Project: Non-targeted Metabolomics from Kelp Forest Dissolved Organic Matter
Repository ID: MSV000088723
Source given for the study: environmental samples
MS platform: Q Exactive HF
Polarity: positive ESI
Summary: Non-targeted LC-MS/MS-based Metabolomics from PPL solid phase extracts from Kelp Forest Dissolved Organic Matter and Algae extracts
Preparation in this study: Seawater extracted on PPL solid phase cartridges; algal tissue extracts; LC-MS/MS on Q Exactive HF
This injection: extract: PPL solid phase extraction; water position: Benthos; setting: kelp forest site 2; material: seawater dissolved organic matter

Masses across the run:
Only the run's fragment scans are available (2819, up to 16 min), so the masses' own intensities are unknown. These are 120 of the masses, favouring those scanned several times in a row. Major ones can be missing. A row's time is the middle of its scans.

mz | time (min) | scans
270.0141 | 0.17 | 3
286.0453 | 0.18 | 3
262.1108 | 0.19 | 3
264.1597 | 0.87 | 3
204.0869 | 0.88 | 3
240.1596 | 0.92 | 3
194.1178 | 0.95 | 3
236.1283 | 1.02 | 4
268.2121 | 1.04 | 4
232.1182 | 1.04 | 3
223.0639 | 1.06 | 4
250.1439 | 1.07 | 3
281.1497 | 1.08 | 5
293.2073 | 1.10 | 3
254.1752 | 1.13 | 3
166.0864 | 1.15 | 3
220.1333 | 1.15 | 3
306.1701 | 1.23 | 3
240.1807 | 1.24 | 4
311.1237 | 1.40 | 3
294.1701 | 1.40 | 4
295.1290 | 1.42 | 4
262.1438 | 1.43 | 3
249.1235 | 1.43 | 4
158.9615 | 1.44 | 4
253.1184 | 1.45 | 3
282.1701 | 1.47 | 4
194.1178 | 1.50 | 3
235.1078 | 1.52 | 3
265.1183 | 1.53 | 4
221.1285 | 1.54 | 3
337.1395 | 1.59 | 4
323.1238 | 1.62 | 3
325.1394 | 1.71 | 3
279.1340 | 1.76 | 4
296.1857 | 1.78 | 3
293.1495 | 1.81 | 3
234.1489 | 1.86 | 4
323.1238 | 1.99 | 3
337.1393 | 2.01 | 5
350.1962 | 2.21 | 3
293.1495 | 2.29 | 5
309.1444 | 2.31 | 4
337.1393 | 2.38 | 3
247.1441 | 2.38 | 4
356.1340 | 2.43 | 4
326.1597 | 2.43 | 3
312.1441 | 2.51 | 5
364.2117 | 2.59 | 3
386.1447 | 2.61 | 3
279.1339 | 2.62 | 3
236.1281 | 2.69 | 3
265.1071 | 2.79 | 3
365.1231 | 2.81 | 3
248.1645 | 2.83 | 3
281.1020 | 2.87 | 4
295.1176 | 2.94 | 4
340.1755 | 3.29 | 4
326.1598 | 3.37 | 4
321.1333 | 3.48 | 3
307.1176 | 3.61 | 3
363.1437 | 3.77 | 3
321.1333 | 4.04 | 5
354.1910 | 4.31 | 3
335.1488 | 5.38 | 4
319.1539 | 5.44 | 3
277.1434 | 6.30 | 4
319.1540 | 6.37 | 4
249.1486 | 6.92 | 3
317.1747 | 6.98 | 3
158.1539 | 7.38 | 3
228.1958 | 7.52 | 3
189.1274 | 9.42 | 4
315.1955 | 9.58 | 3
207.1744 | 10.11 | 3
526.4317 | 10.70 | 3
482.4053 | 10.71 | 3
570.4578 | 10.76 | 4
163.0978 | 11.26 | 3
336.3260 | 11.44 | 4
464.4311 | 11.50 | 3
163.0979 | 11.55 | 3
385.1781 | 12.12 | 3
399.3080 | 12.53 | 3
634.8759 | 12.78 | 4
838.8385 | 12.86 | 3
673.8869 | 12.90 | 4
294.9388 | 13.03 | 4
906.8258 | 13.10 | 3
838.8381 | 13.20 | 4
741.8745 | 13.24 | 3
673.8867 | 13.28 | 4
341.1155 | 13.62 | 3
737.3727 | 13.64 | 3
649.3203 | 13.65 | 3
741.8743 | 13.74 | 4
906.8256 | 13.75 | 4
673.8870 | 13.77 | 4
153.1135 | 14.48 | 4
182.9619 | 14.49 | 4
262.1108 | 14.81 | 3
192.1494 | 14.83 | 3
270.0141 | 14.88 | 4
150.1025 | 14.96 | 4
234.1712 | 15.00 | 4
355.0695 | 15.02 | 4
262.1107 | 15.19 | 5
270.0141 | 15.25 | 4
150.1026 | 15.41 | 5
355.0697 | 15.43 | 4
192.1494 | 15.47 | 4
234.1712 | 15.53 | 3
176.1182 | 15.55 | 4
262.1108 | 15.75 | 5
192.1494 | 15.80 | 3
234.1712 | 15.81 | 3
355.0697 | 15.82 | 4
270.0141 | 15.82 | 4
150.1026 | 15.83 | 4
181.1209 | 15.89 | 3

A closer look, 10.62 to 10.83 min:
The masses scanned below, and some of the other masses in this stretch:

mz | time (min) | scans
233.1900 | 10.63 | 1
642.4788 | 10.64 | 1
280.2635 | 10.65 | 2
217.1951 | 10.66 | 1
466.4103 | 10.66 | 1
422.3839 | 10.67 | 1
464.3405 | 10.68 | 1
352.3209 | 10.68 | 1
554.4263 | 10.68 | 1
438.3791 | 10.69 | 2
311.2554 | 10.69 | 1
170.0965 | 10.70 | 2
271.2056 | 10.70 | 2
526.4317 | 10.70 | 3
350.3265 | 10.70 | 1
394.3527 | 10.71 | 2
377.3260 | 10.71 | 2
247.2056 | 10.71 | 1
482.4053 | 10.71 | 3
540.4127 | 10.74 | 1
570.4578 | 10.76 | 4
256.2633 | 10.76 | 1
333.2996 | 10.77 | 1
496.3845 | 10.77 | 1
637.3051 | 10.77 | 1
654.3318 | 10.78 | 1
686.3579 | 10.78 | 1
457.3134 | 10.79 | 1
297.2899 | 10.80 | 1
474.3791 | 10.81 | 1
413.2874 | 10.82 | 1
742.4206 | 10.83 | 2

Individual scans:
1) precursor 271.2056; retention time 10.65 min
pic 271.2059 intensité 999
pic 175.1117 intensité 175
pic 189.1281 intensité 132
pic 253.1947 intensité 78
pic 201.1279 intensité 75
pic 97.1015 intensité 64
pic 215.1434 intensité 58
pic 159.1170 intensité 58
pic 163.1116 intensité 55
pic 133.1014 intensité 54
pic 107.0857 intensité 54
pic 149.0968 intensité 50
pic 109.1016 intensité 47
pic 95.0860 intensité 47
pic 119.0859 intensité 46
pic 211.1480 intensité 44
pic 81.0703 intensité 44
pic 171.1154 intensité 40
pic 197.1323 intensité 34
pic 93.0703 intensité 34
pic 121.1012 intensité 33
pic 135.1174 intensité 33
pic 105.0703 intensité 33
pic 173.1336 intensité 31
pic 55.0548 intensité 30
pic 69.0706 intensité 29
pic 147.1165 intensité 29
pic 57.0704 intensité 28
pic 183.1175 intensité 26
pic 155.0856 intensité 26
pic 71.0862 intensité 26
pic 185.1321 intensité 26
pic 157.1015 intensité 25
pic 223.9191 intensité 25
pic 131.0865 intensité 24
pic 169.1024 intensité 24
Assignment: Ion formula C19H27O+; adduct and structure open.
Fragment ions:
271.2059 precursor
215.1434 C15H19O+ (loss of C4H8)
211.1480 C16H19+ (loss of C3H8O)
201.1279 C14H17O+ (loss of C5H10)
197.1323 C15H17+ (loss of C4H10O)
189.1281 C13H17O+ (loss of C6H10)
185.1321 C14H17+ (loss of C5H10O)
183.1175 C14H15+ (loss of C5H12O)
175.1117 C12H15O+ (loss of C7H12)
173.1336 C13H17+ (loss of C6H10O)
169.1024 C13H13+
163.1116 C11H15O+
159.1170 C12H15+
157.1015 C12H13+
155.0856 C12H11+
149.0968 C10H13O+
147.1165 C11H15+
135.1174 C10H15+
133.1014 C10H13+
131.0865 C10H11+
121.1012 C9H13+
119.0859 C9H11+
109.1016 C8H13+
107.0857 C8H11+
105.0703 C8H9+
97.1015 C7H13+
95.0860 C7H11+
93.0703 C7H9+
81.0703 C6H9+
71.0862 C5H11+
69.0706 C5H9+
57.0704 C4H9+
55.0548 C4H7+

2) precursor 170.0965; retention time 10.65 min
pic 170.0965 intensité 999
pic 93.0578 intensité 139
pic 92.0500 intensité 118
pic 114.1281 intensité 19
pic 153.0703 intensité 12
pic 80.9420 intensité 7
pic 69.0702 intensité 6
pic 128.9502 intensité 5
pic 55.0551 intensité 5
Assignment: Ion formula C12H12N+; adduct and structure open.
Fragment ions:
170.0965 precursor
153.0703 C12H9+ (loss of NH3)
93.0578 C6H7N+•
92.0500 C6H6N+ (loss of C6H6)

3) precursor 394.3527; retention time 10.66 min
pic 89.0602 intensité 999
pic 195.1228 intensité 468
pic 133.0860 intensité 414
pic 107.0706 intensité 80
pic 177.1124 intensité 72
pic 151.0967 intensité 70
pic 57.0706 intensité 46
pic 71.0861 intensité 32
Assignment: Ion C21H48NO5+, likely [M+NH4]+ of C21H44O5; structure open.
Fragment ions:
195.1228 C8H19O5+
151.0967 C6H15O4+
107.0706 C4H11O3+
57.0706 C4H9+
Ranked candidates for C21H44O5 [M+NH4]+:
2-[2-[2-(2-tridecoxyethoxy)ethoxy]ethoxy]ethanol, CCCCCCCCCCCCCOCCOCCOCCOCCO, p=13%
2-[2-[2-(2-tridecan-7-yloxyethoxy)ethoxy]ethoxy]ethanol, CCCCCCC(CCCCCC)OCCOCCOCCOCCO, p=6%
CCCCCCCCCCCC(C)OCCOCCOCCOCCO (in silico), p=4%
none of these, p=77%

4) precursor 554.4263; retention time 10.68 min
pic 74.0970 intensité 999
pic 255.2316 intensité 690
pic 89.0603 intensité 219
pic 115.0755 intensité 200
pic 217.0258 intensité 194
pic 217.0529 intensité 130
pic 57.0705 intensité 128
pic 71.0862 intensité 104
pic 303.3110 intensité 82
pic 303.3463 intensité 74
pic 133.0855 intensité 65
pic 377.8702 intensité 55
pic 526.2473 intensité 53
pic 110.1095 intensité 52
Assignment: Ion formula C28H60NO9+; adduct and structure open.
Fragment ions:
133.0855 C6H13O3+
115.0755 C6H11O2+
89.0603 C4H9O2+
71.0862 C5H11+
57.0705 C4H9+

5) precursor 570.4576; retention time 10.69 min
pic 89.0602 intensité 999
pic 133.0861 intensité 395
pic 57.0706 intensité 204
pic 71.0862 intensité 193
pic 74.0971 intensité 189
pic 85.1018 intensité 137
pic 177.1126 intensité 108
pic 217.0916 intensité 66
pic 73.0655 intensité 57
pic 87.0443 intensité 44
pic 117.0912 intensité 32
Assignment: Tentatively CCCCCCCCCCCCCOCCOCCOCCOCCOCCOCCOCCOCCO or a related isomer (C29H60O9, [M+NH4]+).
Fragment ions:
177.1126 C8H17O4+
133.0861 C6H13O3+
89.0602 C4H9O2+
87.0443 C4H7O2+
85.1018 C6H13+
73.0655 C4H9O+
71.0862 C5H11+
57.0706 C4H9+
Ranked candidates for C29H60O9 [M+NH4]+:
CCCCCCCCCCCCCOCCOCCOCCOCCOCCOCCOCCOCCO, p=41%
CC(C)CCCCCCCCCCOCCOCCOCCOCCOCCOCCOCCOCCO, p=10%
none of these, p=49%

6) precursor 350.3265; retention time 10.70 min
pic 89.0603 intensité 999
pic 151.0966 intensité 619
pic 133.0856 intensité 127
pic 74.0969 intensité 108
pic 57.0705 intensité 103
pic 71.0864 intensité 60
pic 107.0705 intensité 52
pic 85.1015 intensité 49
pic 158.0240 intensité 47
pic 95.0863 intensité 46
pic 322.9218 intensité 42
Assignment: Tentatively 2-[2-(2-tridecoxyethoxy)ethoxy]ethanol, CCCCCCCCCCCCCOCCOCCOCCO or a related isomer (C19H40O4, [M+NH4]+).
Fragment ions:
151.0966 C6H15O4+
107.0705 C4H11O3+
95.0863 C7H11+
85.1015 C6H13+
71.0864 C5H11+
57.0705 C4H9+

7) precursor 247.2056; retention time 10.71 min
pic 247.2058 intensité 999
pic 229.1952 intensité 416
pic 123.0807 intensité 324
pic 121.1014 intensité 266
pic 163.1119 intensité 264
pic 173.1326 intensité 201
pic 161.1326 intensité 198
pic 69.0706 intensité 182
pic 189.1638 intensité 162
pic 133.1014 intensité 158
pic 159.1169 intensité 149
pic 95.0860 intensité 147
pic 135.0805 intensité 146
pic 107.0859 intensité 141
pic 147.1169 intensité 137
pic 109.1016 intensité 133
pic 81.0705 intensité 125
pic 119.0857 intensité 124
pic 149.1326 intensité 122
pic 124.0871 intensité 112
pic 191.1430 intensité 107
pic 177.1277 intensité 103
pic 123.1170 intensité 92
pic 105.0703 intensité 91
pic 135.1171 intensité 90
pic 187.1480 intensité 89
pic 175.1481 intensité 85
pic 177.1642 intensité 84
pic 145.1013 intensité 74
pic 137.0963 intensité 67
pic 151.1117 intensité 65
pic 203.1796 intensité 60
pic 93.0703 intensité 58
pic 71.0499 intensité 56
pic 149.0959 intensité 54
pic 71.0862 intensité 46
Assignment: Ion formula C17H27O+; adduct and structure open.
Fragment ions:
247.2058 precursor
229.1952 C17H25+ (loss of H2O)
203.1796 C15H23+ (loss of C2H4O)
191.1430 C13H19O+ (loss of C4H8)
189.1638 C14H21+ (loss of C3H6O)
187.1480 C14H19+ (loss of C3H8O)
177.1642 C13H21+ (loss of C4H6O)
177.1277 C12H17O+ (loss of C5H10)
175.1481 C13H19+ (loss of C4H8O)
173.1326 C13H17+ (loss of C4H10O)
163.1119 C11H15O+ (loss of C6H12)
161.1326 C12H17+ (loss of C5H10O)
159.1169 C12H15+ (loss of C5H12O)
151.1117 C10H15O+ (loss of C7H12)
149.1326 C11H17+ (loss of C6H10O)
149.0959 C10H13O+ (loss of C7H14)
147.1169 C11H15+
145.1013 C11H13+
137.0963 C9H13O+
135.1171 C10H15+
135.0805 C9H11O+
133.1014 C10H13+
123.1170 C9H15+
123.0807 C8H11O+
121.1014 C9H13+
119.0857 C9H11+
109.1016 C8H13+
107.0859 C8H11+
105.0703 C8H9+
95.0860 C7H11+
93.0703 C7H9+
81.0705 C6H9+
71.0862 C5H11+
71.0499 C4H7O+
69.0706 C5H9+
Ranked candidates for C17H26O [M+H]+:
Acetylcedrene, CC(=O)C1=C(C)C2CC3(C1)C(C)CCC3C2(C)C, p=9%
C=C1CCC23CC1C(C)(C)C2C(C(C)=O)CC3C, p=4%
none of these, p=87%

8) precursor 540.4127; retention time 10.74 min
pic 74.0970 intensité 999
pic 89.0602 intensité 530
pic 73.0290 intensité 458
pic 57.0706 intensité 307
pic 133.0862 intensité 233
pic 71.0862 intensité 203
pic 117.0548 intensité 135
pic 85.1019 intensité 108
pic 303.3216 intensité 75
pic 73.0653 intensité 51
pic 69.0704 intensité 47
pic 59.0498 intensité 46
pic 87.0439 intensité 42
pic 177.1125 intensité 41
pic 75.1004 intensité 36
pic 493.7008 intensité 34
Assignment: Ion formula C27H58NO9+; adduct and structure open.
Fragment ions:
177.1125 C8H17O4+
133.0862 C6H13O3+
117.0548 C5H9O3+
89.0602 C4H9O2+
87.0439 C4H7O2+
85.1019 C6H13+
73.0653 C4H9O+
73.0290 C3H5O2+
71.0862 C5H11+
69.0704 C5H9+
59.0498 C3H7O+
57.0706 C4H9+

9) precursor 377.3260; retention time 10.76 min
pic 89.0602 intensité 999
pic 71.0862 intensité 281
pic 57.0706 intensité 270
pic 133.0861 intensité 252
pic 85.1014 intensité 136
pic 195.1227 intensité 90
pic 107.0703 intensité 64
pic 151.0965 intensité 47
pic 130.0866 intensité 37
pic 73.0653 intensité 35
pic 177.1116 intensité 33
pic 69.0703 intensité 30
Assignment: Appears at about the same time as scan 3, and the two masses fit one molecule, C21H44O5, as [M+NH4]+ there and [M+H]+ here. Tentatively 2-[2-[2-(2-tridecoxyethoxy)ethoxy]ethoxy]ethanol, CCCCCCCCCCCCCOCCOCCOCCOCCO or a related isomer (C21H44O5, [M+H]+).
Fragment ions:
195.1227 C8H19O5+
151.0965 C6H15O4+
107.0703 C4H11O3+
85.1014 C6H13+
71.0862 C5H11+
57.0706 C4H9+

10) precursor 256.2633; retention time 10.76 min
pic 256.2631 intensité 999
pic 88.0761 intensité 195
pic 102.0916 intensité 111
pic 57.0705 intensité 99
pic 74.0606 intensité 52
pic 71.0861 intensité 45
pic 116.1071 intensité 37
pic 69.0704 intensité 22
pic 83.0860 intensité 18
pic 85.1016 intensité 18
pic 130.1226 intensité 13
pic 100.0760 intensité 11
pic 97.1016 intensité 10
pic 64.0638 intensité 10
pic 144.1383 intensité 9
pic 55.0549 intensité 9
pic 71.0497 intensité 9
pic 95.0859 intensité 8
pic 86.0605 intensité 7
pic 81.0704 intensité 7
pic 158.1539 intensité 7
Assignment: Putatively Palmitamide (C16H33NO, [M+H]+): CCCCCCCCCCCCCCCC(N)=O In shorthand, FA 16:0 amide. Branching and double-bond position are not determined by this spectrum.
Fragment ions:
256.2631 precursor
158.1539 C9H20NO+ (loss of C7H14)
144.1383 C8H18NO+
130.1226 C7H16NO+
116.1071 C6H14NO+
102.0916 C5H12NO+
100.0760 C5H10NO+
97.1016 C7H13+
95.0859 C7H11+
88.0761 C4H10NO+
86.0605 C4H8NO+
85.1016 C6H13+
83.0860 C6H11+
81.0704 C6H9+
74.0606 C3H8NO+
71.0861 C5H11+
71.0497 C4H7O+
69.0704 C5H9+
57.0705 C4H9+
55.0549 C4H7+

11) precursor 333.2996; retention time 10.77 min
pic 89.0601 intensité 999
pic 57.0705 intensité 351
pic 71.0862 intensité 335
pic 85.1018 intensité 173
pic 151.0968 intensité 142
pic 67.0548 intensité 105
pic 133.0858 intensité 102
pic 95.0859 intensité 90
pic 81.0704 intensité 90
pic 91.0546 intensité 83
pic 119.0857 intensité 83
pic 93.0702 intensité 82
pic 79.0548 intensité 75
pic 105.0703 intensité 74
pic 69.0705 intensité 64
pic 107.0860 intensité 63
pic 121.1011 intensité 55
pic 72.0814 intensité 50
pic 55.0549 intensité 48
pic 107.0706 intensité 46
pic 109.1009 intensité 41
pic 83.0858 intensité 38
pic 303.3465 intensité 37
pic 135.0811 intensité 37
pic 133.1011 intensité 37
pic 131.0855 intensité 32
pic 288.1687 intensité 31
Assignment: Elutes with scan 6, and the two masses fit one molecule, C19H40O4, as [M+NH4]+ there and [M+H]+ here. Tentatively 2-[2-(2-tridecoxyethoxy)ethoxy]ethanol, CCCCCCCCCCCCCOCCOCCOCCO or a related isomer (C19H40O4, [M+H]+).
Fragment ions:
151.0968 C6H15O4+
121.1011 C9H13+
119.0857 C9H11+
109.1009 C8H13+
107.0860 C8H11+
107.0706 C4H11O3+
105.0703 C8H9+
95.0859 C7H11+
93.0702 C7H9+
91.0546 C7H7+
85.1018 C6H13+
81.0704 C6H9+
79.0548 C6H7+
71.0862 C5H11+
69.0705 C5H9+
67.0548 C5H7+
57.0705 C4H9+
55.0549 C4H7+

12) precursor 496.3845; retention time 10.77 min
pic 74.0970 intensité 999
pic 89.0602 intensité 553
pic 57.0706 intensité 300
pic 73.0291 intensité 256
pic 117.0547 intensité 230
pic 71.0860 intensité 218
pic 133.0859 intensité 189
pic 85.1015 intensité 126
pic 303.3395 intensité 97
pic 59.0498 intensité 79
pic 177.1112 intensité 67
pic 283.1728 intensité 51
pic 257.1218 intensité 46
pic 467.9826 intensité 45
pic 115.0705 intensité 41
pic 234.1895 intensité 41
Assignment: Best ion formula, uncertain: C25H54NO8+. The call may need more than this one scan.
Fragment ions:
133.0859 C6H13O3+
117.0547 C5H9O3+
89.0602 C4H9O2+
85.1015 C6H13+
73.0291 C3H5O2+
71.0860 C5H11+
59.0498 C3H7O+
57.0706 C4H9+

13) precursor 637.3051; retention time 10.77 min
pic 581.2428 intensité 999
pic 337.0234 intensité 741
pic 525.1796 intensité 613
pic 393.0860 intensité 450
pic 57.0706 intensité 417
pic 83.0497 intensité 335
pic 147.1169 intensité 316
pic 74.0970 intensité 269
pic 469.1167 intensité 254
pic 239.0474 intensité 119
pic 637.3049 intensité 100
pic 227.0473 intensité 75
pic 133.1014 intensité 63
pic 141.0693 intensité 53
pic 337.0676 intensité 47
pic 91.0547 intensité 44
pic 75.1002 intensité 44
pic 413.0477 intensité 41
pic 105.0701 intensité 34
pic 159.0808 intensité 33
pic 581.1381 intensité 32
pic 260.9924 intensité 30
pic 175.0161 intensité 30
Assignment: [M+H]+ of C33H50O8P2; best candidate, uncertain: CC(C)(C)c1ccc(OP2(=O)OCC3(CO2)COP(=O)(Oc2ccc(C(C)(C)C)cc2C(C)(C)C)OC3)c(C(C)(C)C)c1.

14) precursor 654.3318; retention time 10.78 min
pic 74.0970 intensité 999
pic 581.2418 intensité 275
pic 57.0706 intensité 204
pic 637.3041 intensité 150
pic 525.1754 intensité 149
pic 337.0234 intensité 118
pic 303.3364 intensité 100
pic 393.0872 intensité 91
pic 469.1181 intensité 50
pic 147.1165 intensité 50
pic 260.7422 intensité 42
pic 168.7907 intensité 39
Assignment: Appears at about the same time as scan 13, and together they fit one molecule, C33H50O8P2, as [M+H]+ there and [M+NH4]+ here. That would make the ion C33H54NO8P2+.
Fragment ions:
469.1181 C21H27O8P2+
393.0872 C15H23O8P2+
147.1165 C11H15+
57.0706 C4H9+

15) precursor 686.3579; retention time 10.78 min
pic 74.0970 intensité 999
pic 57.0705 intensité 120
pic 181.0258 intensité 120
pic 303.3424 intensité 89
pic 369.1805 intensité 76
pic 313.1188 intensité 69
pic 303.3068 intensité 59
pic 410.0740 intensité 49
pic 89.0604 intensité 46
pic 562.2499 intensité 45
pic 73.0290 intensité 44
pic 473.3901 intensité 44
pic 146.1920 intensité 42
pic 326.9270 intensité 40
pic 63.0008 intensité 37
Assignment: Best ion formula, uncertain: C34H58NO9P2+. This scan alone may not settle the call.
Fragment ions:
181.0258 C5H10O5P+
73.0290 C3H5O2+
57.0705 C4H9+

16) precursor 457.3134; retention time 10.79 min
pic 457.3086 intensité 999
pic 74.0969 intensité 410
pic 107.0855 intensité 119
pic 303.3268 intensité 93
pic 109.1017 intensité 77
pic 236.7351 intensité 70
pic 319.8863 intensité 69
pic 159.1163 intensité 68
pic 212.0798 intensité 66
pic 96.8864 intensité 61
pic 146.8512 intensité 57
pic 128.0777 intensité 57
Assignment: By mass alone: 109.1017 C8H13+, 107.0855 C8H11+, 74.0969 C4H12N+.

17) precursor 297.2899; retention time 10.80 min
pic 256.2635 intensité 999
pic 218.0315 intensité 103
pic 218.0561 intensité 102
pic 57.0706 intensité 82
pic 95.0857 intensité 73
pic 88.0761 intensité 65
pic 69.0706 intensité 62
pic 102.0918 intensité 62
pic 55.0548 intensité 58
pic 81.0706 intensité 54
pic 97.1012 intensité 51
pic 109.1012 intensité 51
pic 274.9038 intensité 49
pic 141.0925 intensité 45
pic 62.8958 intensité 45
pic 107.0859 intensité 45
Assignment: Best ion formula, uncertain: C18H37N2O+.
Fragment ions:
256.2635 C16H34NO+ (loss of C2H3N)
109.1012 C8H13+
107.0859 C8H11+
102.0918 C5H12NO+
97.1012 C7H13+
95.0857 C7H11+
88.0761 C4H10NO+
81.0706 C6H9+
69.0706 C5H9+
57.0706 C4H9+
55.0548 C4H7+

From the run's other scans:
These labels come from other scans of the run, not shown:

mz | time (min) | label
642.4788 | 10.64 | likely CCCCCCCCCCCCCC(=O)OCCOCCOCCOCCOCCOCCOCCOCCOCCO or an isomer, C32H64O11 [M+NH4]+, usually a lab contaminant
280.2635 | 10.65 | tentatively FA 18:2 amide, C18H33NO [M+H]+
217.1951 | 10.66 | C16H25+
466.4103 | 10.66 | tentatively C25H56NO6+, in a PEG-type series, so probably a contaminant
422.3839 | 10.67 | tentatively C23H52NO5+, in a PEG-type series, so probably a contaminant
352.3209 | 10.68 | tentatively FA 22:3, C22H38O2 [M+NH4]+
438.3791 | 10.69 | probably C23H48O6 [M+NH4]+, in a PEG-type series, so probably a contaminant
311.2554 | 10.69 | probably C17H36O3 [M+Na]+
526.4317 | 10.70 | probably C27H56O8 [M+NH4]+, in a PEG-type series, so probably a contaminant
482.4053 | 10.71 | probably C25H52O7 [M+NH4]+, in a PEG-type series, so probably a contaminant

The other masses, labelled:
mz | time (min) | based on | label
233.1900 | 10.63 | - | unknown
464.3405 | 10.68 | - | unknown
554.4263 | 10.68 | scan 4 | C28H60NO9+
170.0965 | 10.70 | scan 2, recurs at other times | C12H12N+ (perhaps background, or a peak's tail)
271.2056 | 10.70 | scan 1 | C19H27O+
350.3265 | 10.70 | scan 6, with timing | probably [M+NH4]+ of the molecule that gives 333.2996 (tentatively 2-[2-(2-tridecoxyethoxy)ethoxy]ethanol or an isomer), usually a lab contaminant
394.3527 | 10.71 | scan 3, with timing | probably [M+NH4]+ of the molecule that gives 377.3260 (C21H44O5), usually a lab contaminant
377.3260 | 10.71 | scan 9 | tentatively 2-[2-[2-(2-tridecoxyethoxy)ethoxy]ethoxy]ethanol or an isomer, C21H44O5 [M+H]+, usually a lab contaminant
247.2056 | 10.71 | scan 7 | C17H27O+
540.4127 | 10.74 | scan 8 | C27H58NO9+
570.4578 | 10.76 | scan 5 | tentatively CCCCCCCCCCCCCOCCOCCOCCOCCOCCOCCOCCOCCO or an isomer, C29H60O9 [M+NH4]+, usually a lab contaminant
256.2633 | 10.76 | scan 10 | putatively Palmitamide or an isomer, C16H33NO [M+H]+, usually a lab contaminant
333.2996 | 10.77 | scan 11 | tentatively 2-[2-(2-tridecoxyethoxy)ethoxy]ethanol or an isomer, C19H40O4 [M+H]+, usually a lab contaminant
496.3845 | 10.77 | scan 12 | tentatively C25H54NO8+
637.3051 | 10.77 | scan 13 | tentatively CC(C)(C)c1ccc(OP2(=O)OCC3(CO2)COP(=O)(Oc2ccc(C(C)(C)C)cc2C(C)(C)C)OC3)c(C(C)(C)C)c1, C33H50O8P2 [M+H]+, usually a lab contaminant
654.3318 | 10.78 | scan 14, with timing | probably [M+NH4]+ of the molecule that gives 637.3051 (C33H50O8P2), usually a lab contaminant
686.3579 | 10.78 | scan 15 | tentatively C34H58NO9P2+
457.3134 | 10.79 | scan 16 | unknown
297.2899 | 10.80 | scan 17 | tentatively C18H37N2O+
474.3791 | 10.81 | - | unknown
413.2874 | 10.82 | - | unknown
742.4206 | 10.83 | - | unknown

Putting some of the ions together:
- At 10.71 min, 2 masses probably come from one molecule, tentatively 2-[2-[2-(2-tridecoxyethoxy)ethoxy]ethoxy]ethanol or an isomer (C21H44O5), usually a lab contaminant: 377.3260 [M+H]+ and 394.3527 [M+NH4]+.
- At 10.77 min, 2 masses probably come from one molecule, tentatively 2-[2-(2-tridecoxyethoxy)ethoxy]ethanol or an isomer (C19H40O4), usually a lab contaminant: 333.2996 [M+H]+ and 350.3265 [M+NH4]+.
- At 10.77 min, 2 masses probably come from one molecule, tentatively CC(C)(C)c1ccc(OP2(=O)OCC3(CO2)COP(=O)(Oc2ccc(C(C)(C)C)cc2C(C)(C)C)OC3)c(C(C)(C)C)c1 (C33H50O8P2), usually a lab contaminant: 637.3051 [M+H]+ and 654.3318 [M+NH4]+.